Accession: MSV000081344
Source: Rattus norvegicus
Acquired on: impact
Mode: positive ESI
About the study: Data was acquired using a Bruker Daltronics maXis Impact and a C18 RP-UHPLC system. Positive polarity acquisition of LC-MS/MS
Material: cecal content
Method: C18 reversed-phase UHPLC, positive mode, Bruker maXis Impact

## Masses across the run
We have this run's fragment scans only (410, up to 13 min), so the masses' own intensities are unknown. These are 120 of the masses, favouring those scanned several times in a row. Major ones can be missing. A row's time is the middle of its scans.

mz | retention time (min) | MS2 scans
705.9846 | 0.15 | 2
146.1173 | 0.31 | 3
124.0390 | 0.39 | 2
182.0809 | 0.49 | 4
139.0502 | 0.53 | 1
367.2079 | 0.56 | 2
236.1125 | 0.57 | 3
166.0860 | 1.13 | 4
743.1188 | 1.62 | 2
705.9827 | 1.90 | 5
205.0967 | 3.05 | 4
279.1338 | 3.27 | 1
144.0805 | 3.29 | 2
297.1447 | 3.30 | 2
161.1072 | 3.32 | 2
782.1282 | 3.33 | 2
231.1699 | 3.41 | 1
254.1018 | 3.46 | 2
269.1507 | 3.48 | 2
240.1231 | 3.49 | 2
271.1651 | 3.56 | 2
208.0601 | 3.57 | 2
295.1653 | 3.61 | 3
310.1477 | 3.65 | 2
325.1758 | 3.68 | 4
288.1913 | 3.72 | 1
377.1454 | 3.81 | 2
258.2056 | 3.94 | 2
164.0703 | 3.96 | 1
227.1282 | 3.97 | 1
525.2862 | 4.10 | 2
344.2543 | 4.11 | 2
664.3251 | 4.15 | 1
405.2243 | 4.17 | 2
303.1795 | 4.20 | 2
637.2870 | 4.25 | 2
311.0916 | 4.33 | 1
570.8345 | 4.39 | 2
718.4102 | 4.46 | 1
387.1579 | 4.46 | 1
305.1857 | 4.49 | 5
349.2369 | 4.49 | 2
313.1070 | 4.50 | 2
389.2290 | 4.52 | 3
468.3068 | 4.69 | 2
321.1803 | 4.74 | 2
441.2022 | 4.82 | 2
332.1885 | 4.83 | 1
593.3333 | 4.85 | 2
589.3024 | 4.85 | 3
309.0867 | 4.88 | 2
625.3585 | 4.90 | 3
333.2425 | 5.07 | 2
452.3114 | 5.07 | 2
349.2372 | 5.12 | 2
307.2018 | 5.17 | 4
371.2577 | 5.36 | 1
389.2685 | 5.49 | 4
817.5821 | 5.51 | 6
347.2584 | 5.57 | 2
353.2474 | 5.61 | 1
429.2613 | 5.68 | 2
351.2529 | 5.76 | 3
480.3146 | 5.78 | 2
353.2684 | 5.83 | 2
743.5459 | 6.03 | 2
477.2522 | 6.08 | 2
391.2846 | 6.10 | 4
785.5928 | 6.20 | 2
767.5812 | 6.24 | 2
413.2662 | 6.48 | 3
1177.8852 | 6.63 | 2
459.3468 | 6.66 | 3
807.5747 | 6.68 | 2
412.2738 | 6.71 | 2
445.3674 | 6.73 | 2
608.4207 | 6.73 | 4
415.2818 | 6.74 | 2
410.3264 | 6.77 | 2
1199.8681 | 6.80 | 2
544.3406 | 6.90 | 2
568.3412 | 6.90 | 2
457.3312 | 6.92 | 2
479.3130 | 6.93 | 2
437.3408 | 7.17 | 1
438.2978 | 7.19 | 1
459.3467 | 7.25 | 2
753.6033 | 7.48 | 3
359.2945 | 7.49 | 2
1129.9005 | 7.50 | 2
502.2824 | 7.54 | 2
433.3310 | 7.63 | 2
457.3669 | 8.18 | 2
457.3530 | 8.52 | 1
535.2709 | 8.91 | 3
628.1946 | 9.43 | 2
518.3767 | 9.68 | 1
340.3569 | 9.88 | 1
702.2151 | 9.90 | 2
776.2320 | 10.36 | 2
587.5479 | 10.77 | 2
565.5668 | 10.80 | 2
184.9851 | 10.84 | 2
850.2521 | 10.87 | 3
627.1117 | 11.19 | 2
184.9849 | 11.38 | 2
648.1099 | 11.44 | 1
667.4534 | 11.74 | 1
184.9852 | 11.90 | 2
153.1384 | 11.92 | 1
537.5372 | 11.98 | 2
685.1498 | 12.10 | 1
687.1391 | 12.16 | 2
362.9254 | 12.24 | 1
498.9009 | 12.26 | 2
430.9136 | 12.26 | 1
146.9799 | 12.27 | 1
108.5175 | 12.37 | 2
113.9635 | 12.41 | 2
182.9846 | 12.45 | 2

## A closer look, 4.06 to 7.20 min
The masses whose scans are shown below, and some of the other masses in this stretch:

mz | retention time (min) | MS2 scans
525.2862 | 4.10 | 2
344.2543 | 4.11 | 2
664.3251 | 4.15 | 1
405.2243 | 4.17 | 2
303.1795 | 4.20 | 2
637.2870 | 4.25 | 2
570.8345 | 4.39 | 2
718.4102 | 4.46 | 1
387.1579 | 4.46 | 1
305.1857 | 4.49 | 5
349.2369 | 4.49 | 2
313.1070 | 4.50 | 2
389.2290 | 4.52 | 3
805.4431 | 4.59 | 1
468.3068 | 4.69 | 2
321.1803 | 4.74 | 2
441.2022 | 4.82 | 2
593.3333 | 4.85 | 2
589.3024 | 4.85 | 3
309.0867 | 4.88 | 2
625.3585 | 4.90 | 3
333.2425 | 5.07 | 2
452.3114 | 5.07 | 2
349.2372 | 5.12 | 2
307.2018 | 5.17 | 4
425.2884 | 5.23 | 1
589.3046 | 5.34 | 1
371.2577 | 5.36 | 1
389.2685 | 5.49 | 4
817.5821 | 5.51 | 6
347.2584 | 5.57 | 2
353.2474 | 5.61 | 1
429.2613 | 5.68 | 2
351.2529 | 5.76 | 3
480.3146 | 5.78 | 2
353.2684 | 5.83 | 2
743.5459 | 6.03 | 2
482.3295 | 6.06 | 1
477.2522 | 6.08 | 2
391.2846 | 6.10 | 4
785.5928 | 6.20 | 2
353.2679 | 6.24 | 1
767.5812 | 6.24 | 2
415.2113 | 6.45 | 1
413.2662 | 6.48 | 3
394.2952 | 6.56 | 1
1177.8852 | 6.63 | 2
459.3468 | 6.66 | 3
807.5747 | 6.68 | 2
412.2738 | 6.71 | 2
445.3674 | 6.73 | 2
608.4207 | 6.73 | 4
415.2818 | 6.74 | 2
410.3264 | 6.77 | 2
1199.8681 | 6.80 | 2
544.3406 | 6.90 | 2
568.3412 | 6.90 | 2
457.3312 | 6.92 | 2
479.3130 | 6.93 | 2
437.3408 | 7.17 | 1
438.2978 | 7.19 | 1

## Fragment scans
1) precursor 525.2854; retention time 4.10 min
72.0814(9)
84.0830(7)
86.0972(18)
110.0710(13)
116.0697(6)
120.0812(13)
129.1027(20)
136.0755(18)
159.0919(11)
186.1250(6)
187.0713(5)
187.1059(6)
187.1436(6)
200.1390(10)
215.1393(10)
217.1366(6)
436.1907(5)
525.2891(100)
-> By mass alone: 159.0919 C10H11N2+, 136.0755 C8H10NO+, 129.1027 C6H13N2O+, 120.0812 C8H10N+, 116.0697 C5H10NO2+, 110.0710 C5H8N3+, 72.0814 C4H10N+. No formula scored well. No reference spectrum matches.

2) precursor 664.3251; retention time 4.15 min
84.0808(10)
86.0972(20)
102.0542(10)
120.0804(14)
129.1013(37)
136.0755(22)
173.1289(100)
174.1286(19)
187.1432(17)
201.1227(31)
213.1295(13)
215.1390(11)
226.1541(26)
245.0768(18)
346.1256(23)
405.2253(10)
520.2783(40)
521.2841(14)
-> By mass alone: 136.0755 C8H10NO+, 120.0804 C8H10N+, 102.0542 C4H8NO2+, 84.0808 C5H10N+. No formula scored well. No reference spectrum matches.

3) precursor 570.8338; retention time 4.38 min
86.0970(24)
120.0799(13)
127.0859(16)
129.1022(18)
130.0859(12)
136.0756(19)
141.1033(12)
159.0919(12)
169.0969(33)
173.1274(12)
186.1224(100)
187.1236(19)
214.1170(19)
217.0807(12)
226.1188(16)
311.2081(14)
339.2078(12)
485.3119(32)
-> By mass alone: 169.0969 C8H13N2O2+, 159.0919 C10H11N2+, 136.0756 C8H10NO+, 130.0859 C6H12NO2+, 129.1022 C6H13N2O+, 120.0799 C8H10N+, 86.0970 C5H12N+. No formula scored well. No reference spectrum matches.

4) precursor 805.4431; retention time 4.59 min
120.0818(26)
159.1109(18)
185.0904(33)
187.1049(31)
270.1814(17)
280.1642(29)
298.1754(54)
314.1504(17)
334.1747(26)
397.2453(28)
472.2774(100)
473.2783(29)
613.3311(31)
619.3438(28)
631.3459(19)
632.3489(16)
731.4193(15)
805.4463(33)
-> No formula scored well. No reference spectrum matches.

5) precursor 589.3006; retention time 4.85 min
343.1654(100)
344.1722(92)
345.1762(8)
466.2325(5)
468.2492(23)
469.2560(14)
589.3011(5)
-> [M+H]+ of C33H40N4O6; best candidate, uncertain: C=CC1=C(C)C(CC2=NC(=Cc3[nH]c(CC4NC(=O)C(C)=C4CC)c(C)c3CCC(=O)O)C(CCC(=O)O)=C2C)NC1=O. (p = 0.55). Likely class: Tetrapyrroles and derivatives.
Ranked candidates for C33H40N4O6 [M+H]+: C=CC1=C(C)C(CC2=NC(=Cc3[nH]c(CC4NC(=O)C(C)=C4CC)c(C)c3CCC(=O)O)C(CCC(=O)O)=C2C)NC1=O 0.55; not listed 0.45
Peaks: 589.3011: C33H41N4O6+ (precursor); 468.2492: C26H34N3O5+; 466.2325: C26H32N3O5+; 344.1722: C19H24N2O4+•; 343.1654: C19H23N2O4+

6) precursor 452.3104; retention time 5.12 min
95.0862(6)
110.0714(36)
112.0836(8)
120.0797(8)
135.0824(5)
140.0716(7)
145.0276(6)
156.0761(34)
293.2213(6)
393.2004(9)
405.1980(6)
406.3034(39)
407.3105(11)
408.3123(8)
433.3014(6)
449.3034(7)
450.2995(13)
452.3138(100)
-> Ion formula probably C24H42N3O5+. A better scan would help confirm this.

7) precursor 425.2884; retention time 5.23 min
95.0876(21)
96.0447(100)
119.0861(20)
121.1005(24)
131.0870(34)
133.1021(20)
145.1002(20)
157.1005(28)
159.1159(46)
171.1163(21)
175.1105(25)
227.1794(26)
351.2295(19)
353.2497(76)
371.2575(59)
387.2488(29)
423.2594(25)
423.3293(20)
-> Ion formula probably C24H41O6+.

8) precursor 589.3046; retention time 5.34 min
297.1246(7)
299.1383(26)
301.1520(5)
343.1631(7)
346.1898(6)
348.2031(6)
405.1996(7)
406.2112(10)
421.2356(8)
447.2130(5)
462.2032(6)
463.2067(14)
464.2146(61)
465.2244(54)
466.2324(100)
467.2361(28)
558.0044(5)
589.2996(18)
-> C33H41N4O6+; most likely C33H40N4O6 as [M+H]+. No structure assigned. (p = 0.84). Likely class: Tetrapyrroles and derivatives.
Ranked candidates for C33H40N4O6 [M+H]+: CC=C1C(=CC2=NC(=Cc3[nH]c(CC4NC(=O)C(CC)=C4C)c(C)c3CCC(=O)O)C(CCC(=O)O)=C2C)NC(=O)C1C (in silico) 0.13; not listed 0.87
Peaks: 589.2996: C33H41N4O6+ (precursor); 466.2324: C26H32N3O5+; 421.2356: C27H33O4+; 406.2112: C24H28N3O3+; 405.1996: C21H29N2O6+; 346.1898: C22H24N3O+; 343.1631: C19H23N2O4+; 299.1383: C17H19N2O3+

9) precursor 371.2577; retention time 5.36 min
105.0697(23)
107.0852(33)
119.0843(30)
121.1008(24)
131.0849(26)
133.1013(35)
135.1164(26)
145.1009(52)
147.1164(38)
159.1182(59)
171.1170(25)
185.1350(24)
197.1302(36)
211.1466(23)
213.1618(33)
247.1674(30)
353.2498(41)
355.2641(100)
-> Composition C24H35O3+; not identified further.

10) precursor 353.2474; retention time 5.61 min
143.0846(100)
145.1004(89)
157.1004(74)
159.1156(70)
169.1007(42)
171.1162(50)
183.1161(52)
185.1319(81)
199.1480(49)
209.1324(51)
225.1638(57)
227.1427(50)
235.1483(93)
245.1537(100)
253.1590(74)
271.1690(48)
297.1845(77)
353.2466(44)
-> Composition C24H33O2+; not identified further. (p = 1.00). Likely class: Steroids and steroid derivatives.
Peaks: 353.2466: C24H33O2+ (precursor); 297.1845: C20H25O2+; 271.1690: C18H23O2+; 253.1590: C18H21O+; 245.1537: C16H21O2+; 235.1483: C18H19+; 227.1427: C16H19O+; 225.1638: C17H21+; 209.1324: C16H17+; 199.1480: C15H19+; 185.1319: C14H17+; 183.1161: C14H15+; 171.1162: C13H15+; 169.1007: C13H13+; 159.1156: C12H15+; 157.1004: C12H13+; 145.1004: C11H13+; 143.0846: C11H11+

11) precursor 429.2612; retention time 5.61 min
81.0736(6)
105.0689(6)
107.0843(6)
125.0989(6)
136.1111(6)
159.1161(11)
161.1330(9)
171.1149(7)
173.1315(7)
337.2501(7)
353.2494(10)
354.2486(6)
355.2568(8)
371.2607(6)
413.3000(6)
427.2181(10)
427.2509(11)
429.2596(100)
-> Composition C24H38NaO5+; not identified further.

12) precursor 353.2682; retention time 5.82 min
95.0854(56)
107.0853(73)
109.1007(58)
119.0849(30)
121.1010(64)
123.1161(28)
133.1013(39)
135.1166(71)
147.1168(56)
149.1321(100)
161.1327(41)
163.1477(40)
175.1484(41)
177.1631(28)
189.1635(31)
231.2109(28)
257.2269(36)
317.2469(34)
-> C21H37O4+; most likely C21H36O4 as [M+H]+. No structure assigned. (p = 0.85).
Peaks: 317.2469: C21H33O2+; 257.2269: C19H29+; 231.2109: C17H27+; 189.1635: C14H21+; 177.1631: C13H21+; 175.1484: C13H19+; 163.1477: C12H19+; 161.1327: C12H17+; 149.1321: C11H17+; 147.1168: C11H15+; 135.1166: C10H15+; 133.1013: C10H13+; 123.1161: C9H15+; 121.1010: C9H13+; 119.0849: C9H11+; 109.1007: C8H13+; 107.0853: C8H11+; 95.0854: C7H11+

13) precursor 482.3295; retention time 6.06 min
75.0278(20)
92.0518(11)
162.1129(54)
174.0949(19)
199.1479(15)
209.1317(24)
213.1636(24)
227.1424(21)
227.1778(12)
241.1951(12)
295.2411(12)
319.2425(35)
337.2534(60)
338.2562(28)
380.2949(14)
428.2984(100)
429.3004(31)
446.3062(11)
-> [M+H]+ of C27H47NO4S; best candidate, uncertain: CSCCNC(=O)CCC(C)C1CCC2C3C(O)CC4CC(O)CCC4(C)C3CC(O)C12C. (p = 0.51). Likely class: Steroids and steroid derivatives.
Ranked candidates for C27H47NO4S [M+H]+: CSCCNC(=O)CCC(C)C1CCC2C3C(O)CC4CC(O)CCC4(C)C3CC(O)C12C 0.51; CSCCNC(=O)CCC(C)C1CCC2C3C(O)C(O)C4CC(O)CCC4(C)C3CCC12C 0.09; not listed 0.40
Peaks: 446.3062: C27H44NO2S+; 428.2984: C27H42NOS+; 380.2949: C26H38NO+; 337.2534: C24H33O+; 319.2425: C24H31+; 241.1951: C18H25+; 227.1424: C16H19O+; 213.1636: C16H21+; 209.1317: C16H17+; 199.1479: C15H19+; 174.0949: C8H16NOS+; 162.1129: C7H16NO3+; 92.0518: C3H10NS+

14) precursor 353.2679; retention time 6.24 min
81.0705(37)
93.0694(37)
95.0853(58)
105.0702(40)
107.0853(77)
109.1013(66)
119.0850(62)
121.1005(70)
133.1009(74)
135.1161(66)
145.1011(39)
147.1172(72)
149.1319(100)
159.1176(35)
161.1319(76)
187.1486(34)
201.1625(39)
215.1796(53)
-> Ion formula probably C21H37O4+. (p = 0.82).
Peaks: 187.1486: C14H19+; 161.1319: C12H17+; 159.1176: C12H15+; 149.1319: C11H17+; 147.1172: C11H15+; 145.1011: C11H13+; 135.1161: C10H15+; 133.1009: C10H13+; 121.1005: C9H13+; 119.0850: C9H11+; 109.1013: C8H13+; 107.0853: C8H11+; 105.0702: C8H9+; 95.0853: C7H11+; 93.0694: C7H9+; 81.0705: C6H9+

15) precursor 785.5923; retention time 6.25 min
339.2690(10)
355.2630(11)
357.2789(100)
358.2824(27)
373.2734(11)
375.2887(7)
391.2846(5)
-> Composition C48H81O8+; not identified further. (p = 1.00). Likely class: Steroids and steroid derivatives.
Peaks: 391.2846: C24H39O4+; 375.2887: C24H39O3+; 373.2734: C24H37O3+; 357.2789: C24H37O2+; 355.2630: C24H35O2+; 339.2690: C24H35O+

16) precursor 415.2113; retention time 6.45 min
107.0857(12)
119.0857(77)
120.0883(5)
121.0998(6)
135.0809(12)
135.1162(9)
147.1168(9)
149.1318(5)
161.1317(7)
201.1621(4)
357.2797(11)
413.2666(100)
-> Ion formula probably C24H31O6+.

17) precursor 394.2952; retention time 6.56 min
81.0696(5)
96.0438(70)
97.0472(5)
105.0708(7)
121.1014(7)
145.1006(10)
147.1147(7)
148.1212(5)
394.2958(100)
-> Formula candidates: C23H40NO4+, score 0.76. Assuming C23H40NO4+: peaks explained: 145.1006 C11H13+, 121.1014 C9H13+, 96.0438 C5H6NO+, 81.0696 C6H9+. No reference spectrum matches.

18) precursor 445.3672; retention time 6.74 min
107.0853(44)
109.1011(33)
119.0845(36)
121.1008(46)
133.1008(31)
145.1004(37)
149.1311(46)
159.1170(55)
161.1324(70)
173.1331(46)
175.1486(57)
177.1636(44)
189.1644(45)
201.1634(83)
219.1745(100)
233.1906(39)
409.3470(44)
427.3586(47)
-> C29H49O3+; most likely C29H48O3 as [M+H]+. No structure assigned. (p = 0.72).
Peaks: 409.3470: C29H45O+; 233.1906: C16H25O+; 219.1745: C15H23O+; 201.1634: C15H21+; 189.1644: C14H21+; 177.1636: C13H21+; 175.1486: C13H19+; 173.1331: C13H17+; 161.1324: C12H17+; 159.1170: C12H15+; 145.1004: C11H13+; 133.1008: C10H13+; 121.1008: C9H13+; 119.0845: C9H11+; 109.1011: C8H13+; 107.0853: C8H11+

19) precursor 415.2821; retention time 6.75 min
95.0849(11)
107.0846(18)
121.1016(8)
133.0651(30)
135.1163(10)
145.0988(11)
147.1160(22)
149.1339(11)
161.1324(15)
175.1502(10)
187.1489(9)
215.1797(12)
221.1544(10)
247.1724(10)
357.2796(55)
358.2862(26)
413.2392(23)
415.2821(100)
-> Tentative: ChenoDeoxyCholic acid (C24H40O4, [M+Na]+), CC(CCC(=O)O)C1CCC2C3C(O)CC4CC(O)CCC4(C)C3CCC12C, or a close isomer. Alternative with the same formula: CC(CCC(=O)O)C1CCC2C3CCC4C(O)C(O)CCC4(C)C3CCC12C. Class: Steroids and steroid derivatives.
Peaks: 415.2821: C24H40NaO4+ (precursor); 358.2862: C24H38O2+•; 357.2796: C24H37O2+; 215.1797: C16H23+; 161.1324: C12H17+; 147.1160: C11H15+; 135.1163: C10H15+; 121.1016: C9H13+; 107.0846: C8H11+; 95.0849: C7H11+

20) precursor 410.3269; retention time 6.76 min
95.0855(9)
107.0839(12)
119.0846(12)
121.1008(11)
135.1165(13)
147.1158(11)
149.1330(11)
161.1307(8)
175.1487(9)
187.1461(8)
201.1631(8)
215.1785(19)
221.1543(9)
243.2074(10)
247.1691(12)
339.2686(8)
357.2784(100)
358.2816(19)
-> Comes out with scan 19, and the two masses fit one molecule, C24H40O4, as [M+Na]+ there and [M+NH4]+ here. Without that clue: Tentative: Deoxycholic acid (C24H40O4, [M+NH4]+), CC(CCC(=O)O)C1CCC2C3CCC4CC(O)CCC4(C)C3CC(O)C12C, or a close isomer. Could also be ChenoDeoxyCholic acid (CC(CCC(=O)O)C1CCC2C3C(O)CC4CC(O)CCC4(C)C3CCC12C). Class: Lipids and lipid-like molecules / Steroids and steroid derivatives.
Peaks: 357.2784: C24H37O2+; 339.2686: C24H35O+; 221.1543: C14H21O2+; 215.1785: C16H23+; 201.1631: C15H21+; 175.1487: C13H19+; 149.1330: C11H17+; 147.1158: C11H15+; 135.1165: C10H15+; 121.1008: C9H13+; 119.0846: C9H11+; 95.0855: C7H11+

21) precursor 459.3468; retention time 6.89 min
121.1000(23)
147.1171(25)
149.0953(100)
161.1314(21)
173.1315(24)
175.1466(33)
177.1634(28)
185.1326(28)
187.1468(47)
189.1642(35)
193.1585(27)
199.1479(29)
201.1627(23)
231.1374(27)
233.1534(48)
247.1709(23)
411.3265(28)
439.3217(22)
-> Composition C29H47O4+; not identified further. (p = 0.99).
Peaks: 411.3265: C28H43O2+; 233.1534: C15H21O2+; 231.1374: C15H19O2+; 201.1627: C15H21+; 199.1479: C15H19+; 193.1585: C13H21O+; 189.1642: C14H21+; 187.1468: C14H19+; 185.1326: C14H17+; 177.1634: C13H21+; 173.1315: C13H17+; 161.1314: C12H17+; 149.0953: C10H13O+; 147.1171: C11H15+; 121.1000: C9H13+

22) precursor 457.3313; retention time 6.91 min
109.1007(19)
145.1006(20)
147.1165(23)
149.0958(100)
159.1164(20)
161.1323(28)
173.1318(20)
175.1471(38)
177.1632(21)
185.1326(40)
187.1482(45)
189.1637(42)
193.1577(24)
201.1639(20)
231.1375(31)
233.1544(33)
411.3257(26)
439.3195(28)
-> C29H45O4+; most likely C29H44O4 as [M+H]+. No structure assigned. (p = 0.85).
Ranked candidates for C29H44O4 [M+H]+: 30-Norhederagenin, C=C1CCC2(C(=O)O)CCC3(C)C(=CCC4C5(C)CCC(O)C(C)(CO)C5CCC43C)C2C1 0.11; CC(C)=CCCC1=C2C(CC3(C)C2CC(O)C2C4(C)CCC(O)C(C)C4CCC23C)OC1=O 0.04; not listed 0.85
Peaks: 439.3195: C29H43O3+; 411.3257: C28H43O2+; 231.1375: C15H19O2+; 201.1639: C15H21+; 193.1577: C13H21O+; 189.1637: C14H21+; 187.1482: C14H19+; 185.1326: C14H17+; 177.1632: C13H21+; 175.1471: C13H19+; 173.1318: C13H17+; 161.1323: C12H17+; 159.1164: C12H15+; 149.0958: C10H13O+; 147.1165: C11H15+; 145.1006: C11H13+; 109.1007: C8H13+

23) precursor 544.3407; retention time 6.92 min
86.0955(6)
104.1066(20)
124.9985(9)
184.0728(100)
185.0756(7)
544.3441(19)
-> lysophosphatidylcholine; LPC 20:4; C28H50NO7P; [M+H]+. The chain is known only by its carbons and double bonds.
Peaks: 544.3441: C28H51NO7P+ (precursor); 184.0728: C5H15NO4P+; 104.1066: C5H14NO+; 86.0955: C5H12N+

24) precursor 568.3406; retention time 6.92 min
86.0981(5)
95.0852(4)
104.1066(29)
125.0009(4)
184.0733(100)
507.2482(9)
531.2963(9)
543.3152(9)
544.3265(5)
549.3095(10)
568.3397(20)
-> LPC 22:6, C30H50NO7P, [M+H]+; lysophosphatidylcholine by its class-specific fragments. The chain is known only by its carbons and double bonds.
Peaks: 568.3397: C30H51NO7P+ (precursor); 184.0733: C5H15NO4P+; 104.1066: C5H14NO+; 95.0852: C7H11+

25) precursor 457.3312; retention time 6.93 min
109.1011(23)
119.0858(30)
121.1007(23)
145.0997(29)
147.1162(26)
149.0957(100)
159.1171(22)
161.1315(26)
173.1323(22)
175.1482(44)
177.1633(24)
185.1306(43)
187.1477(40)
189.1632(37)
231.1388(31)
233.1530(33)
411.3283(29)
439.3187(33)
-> C29H45O4+; most likely C29H44O4 as [M+H]+. No structure assigned. (p = 0.85).
Ranked candidates for C29H44O4 [M+H]+: 30-Norhederagenin, C=C1CCC2(C(=O)O)CCC3(C)C(=CCC4C5(C)CCC(O)C(C)(CO)C5CCC43C)C2C1 0.11; CC(C)=CCCC1=C2C(CC3(C)C2CC(O)C2C4(C)CCC(O)C(C)C4CCC23C)OC1=O 0.04; not listed 0.85
Peaks: 439.3187: C29H43O3+; 233.1530: C15H21O2+; 189.1632: C14H21+; 187.1477: C14H19+; 177.1633: C13H21+; 175.1482: C13H19+; 173.1323: C13H17+; 161.1315: C12H17+; 159.1171: C12H15+; 149.0957: C10H13O+; 147.1162: C11H15+; 121.1007: C9H13+; 119.0858: C9H11+; 109.1011: C8H13+

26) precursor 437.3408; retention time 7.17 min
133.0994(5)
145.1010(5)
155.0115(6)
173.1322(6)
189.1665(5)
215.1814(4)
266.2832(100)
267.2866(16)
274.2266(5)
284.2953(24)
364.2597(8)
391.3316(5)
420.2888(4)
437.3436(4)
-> Composition C30H45O2+; not identified further. A better scan would help confirm this. Some main peaks are unassigned, so the spectrum may be mixed.

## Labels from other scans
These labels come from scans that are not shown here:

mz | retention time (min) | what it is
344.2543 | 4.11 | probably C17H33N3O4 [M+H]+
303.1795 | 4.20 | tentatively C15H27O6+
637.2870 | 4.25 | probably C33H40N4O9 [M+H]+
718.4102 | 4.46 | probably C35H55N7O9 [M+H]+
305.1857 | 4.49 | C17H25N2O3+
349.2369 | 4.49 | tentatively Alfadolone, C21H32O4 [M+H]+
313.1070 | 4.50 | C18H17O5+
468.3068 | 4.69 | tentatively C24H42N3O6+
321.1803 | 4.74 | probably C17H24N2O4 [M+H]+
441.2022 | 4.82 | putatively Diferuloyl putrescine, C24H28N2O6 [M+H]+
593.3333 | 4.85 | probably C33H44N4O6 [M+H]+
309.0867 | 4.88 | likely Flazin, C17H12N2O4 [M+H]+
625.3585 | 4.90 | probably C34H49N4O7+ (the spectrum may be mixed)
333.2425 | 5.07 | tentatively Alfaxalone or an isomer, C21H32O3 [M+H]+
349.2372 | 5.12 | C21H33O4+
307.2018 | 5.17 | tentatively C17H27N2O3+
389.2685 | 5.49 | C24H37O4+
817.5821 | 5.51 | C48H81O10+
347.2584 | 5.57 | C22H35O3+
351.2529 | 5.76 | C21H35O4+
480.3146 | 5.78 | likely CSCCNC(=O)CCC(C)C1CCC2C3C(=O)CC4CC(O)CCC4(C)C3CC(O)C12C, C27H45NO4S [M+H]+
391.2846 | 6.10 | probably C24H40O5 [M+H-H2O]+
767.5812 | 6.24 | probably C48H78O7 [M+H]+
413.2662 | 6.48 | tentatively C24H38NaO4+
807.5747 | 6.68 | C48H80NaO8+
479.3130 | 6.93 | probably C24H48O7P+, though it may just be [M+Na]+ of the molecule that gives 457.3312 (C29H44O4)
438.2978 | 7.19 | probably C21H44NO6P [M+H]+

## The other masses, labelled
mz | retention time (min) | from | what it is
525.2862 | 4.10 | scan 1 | unlabelled
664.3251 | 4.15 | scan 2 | unlabelled
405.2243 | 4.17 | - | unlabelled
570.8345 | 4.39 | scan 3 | unlabelled
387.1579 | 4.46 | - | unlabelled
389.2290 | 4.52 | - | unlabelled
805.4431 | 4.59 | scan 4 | unlabelled
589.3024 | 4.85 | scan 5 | tentatively C=CC1=C(C)C(CC2=NC(=Cc3[nH]c(CC4NC(=O)C(C)=C4CC)c(C)c3CCC(=O)O)C(CCC(=O)O)=C2C)NC1=O, C33H40N4O6 [M+H]+
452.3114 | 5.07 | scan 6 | tentatively C24H42N3O5+
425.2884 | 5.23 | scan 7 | tentatively C24H41O6+
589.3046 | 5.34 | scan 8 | probably C33H40N4O6 [M+H]+
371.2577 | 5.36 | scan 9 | probably C24H35O3+
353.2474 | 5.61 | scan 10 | C24H33O2+
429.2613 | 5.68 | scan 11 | probably C24H38NaO5+
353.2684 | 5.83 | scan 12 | probably C21H36O4 [M+H]+
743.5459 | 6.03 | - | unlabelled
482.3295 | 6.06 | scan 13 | tentatively CSCCNC(=O)CCC(C)C1CCC2C3C(O)CC4CC(O)CCC4(C)C3CC(O)C12C, C27H47NO4S [M+H]+
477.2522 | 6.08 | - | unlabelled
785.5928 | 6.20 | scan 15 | C48H81O8+
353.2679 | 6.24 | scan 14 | tentatively C21H37O4+
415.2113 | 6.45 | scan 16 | tentatively C24H31O6+
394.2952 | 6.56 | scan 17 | unlabelled
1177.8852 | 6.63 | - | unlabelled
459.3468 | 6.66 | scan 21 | C29H47O4+
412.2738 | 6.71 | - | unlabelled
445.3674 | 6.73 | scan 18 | probably C29H48O3 [M+H]+
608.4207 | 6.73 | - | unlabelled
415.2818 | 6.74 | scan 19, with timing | tentatively ChenoDeoxyCholic acid or an isomer, C24H40O4 [M+Na]+, though it may just be [M+Na]+ of the molecule that gives 410.3264 (tentatively Deoxycholic acid or an isomer)
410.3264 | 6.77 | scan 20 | tentatively Deoxycholic acid or an isomer, C24H40O4 [M+NH4]+
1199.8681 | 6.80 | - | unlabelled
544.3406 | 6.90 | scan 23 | LPC 20:4, C28H50NO7P [M+H]+
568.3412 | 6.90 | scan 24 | LPC 22:6, C30H50NO7P [M+H]+
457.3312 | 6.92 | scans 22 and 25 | probably C29H44O4 [M+H]+
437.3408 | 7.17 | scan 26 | probably C30H45O2+ (the spectrum may be mixed)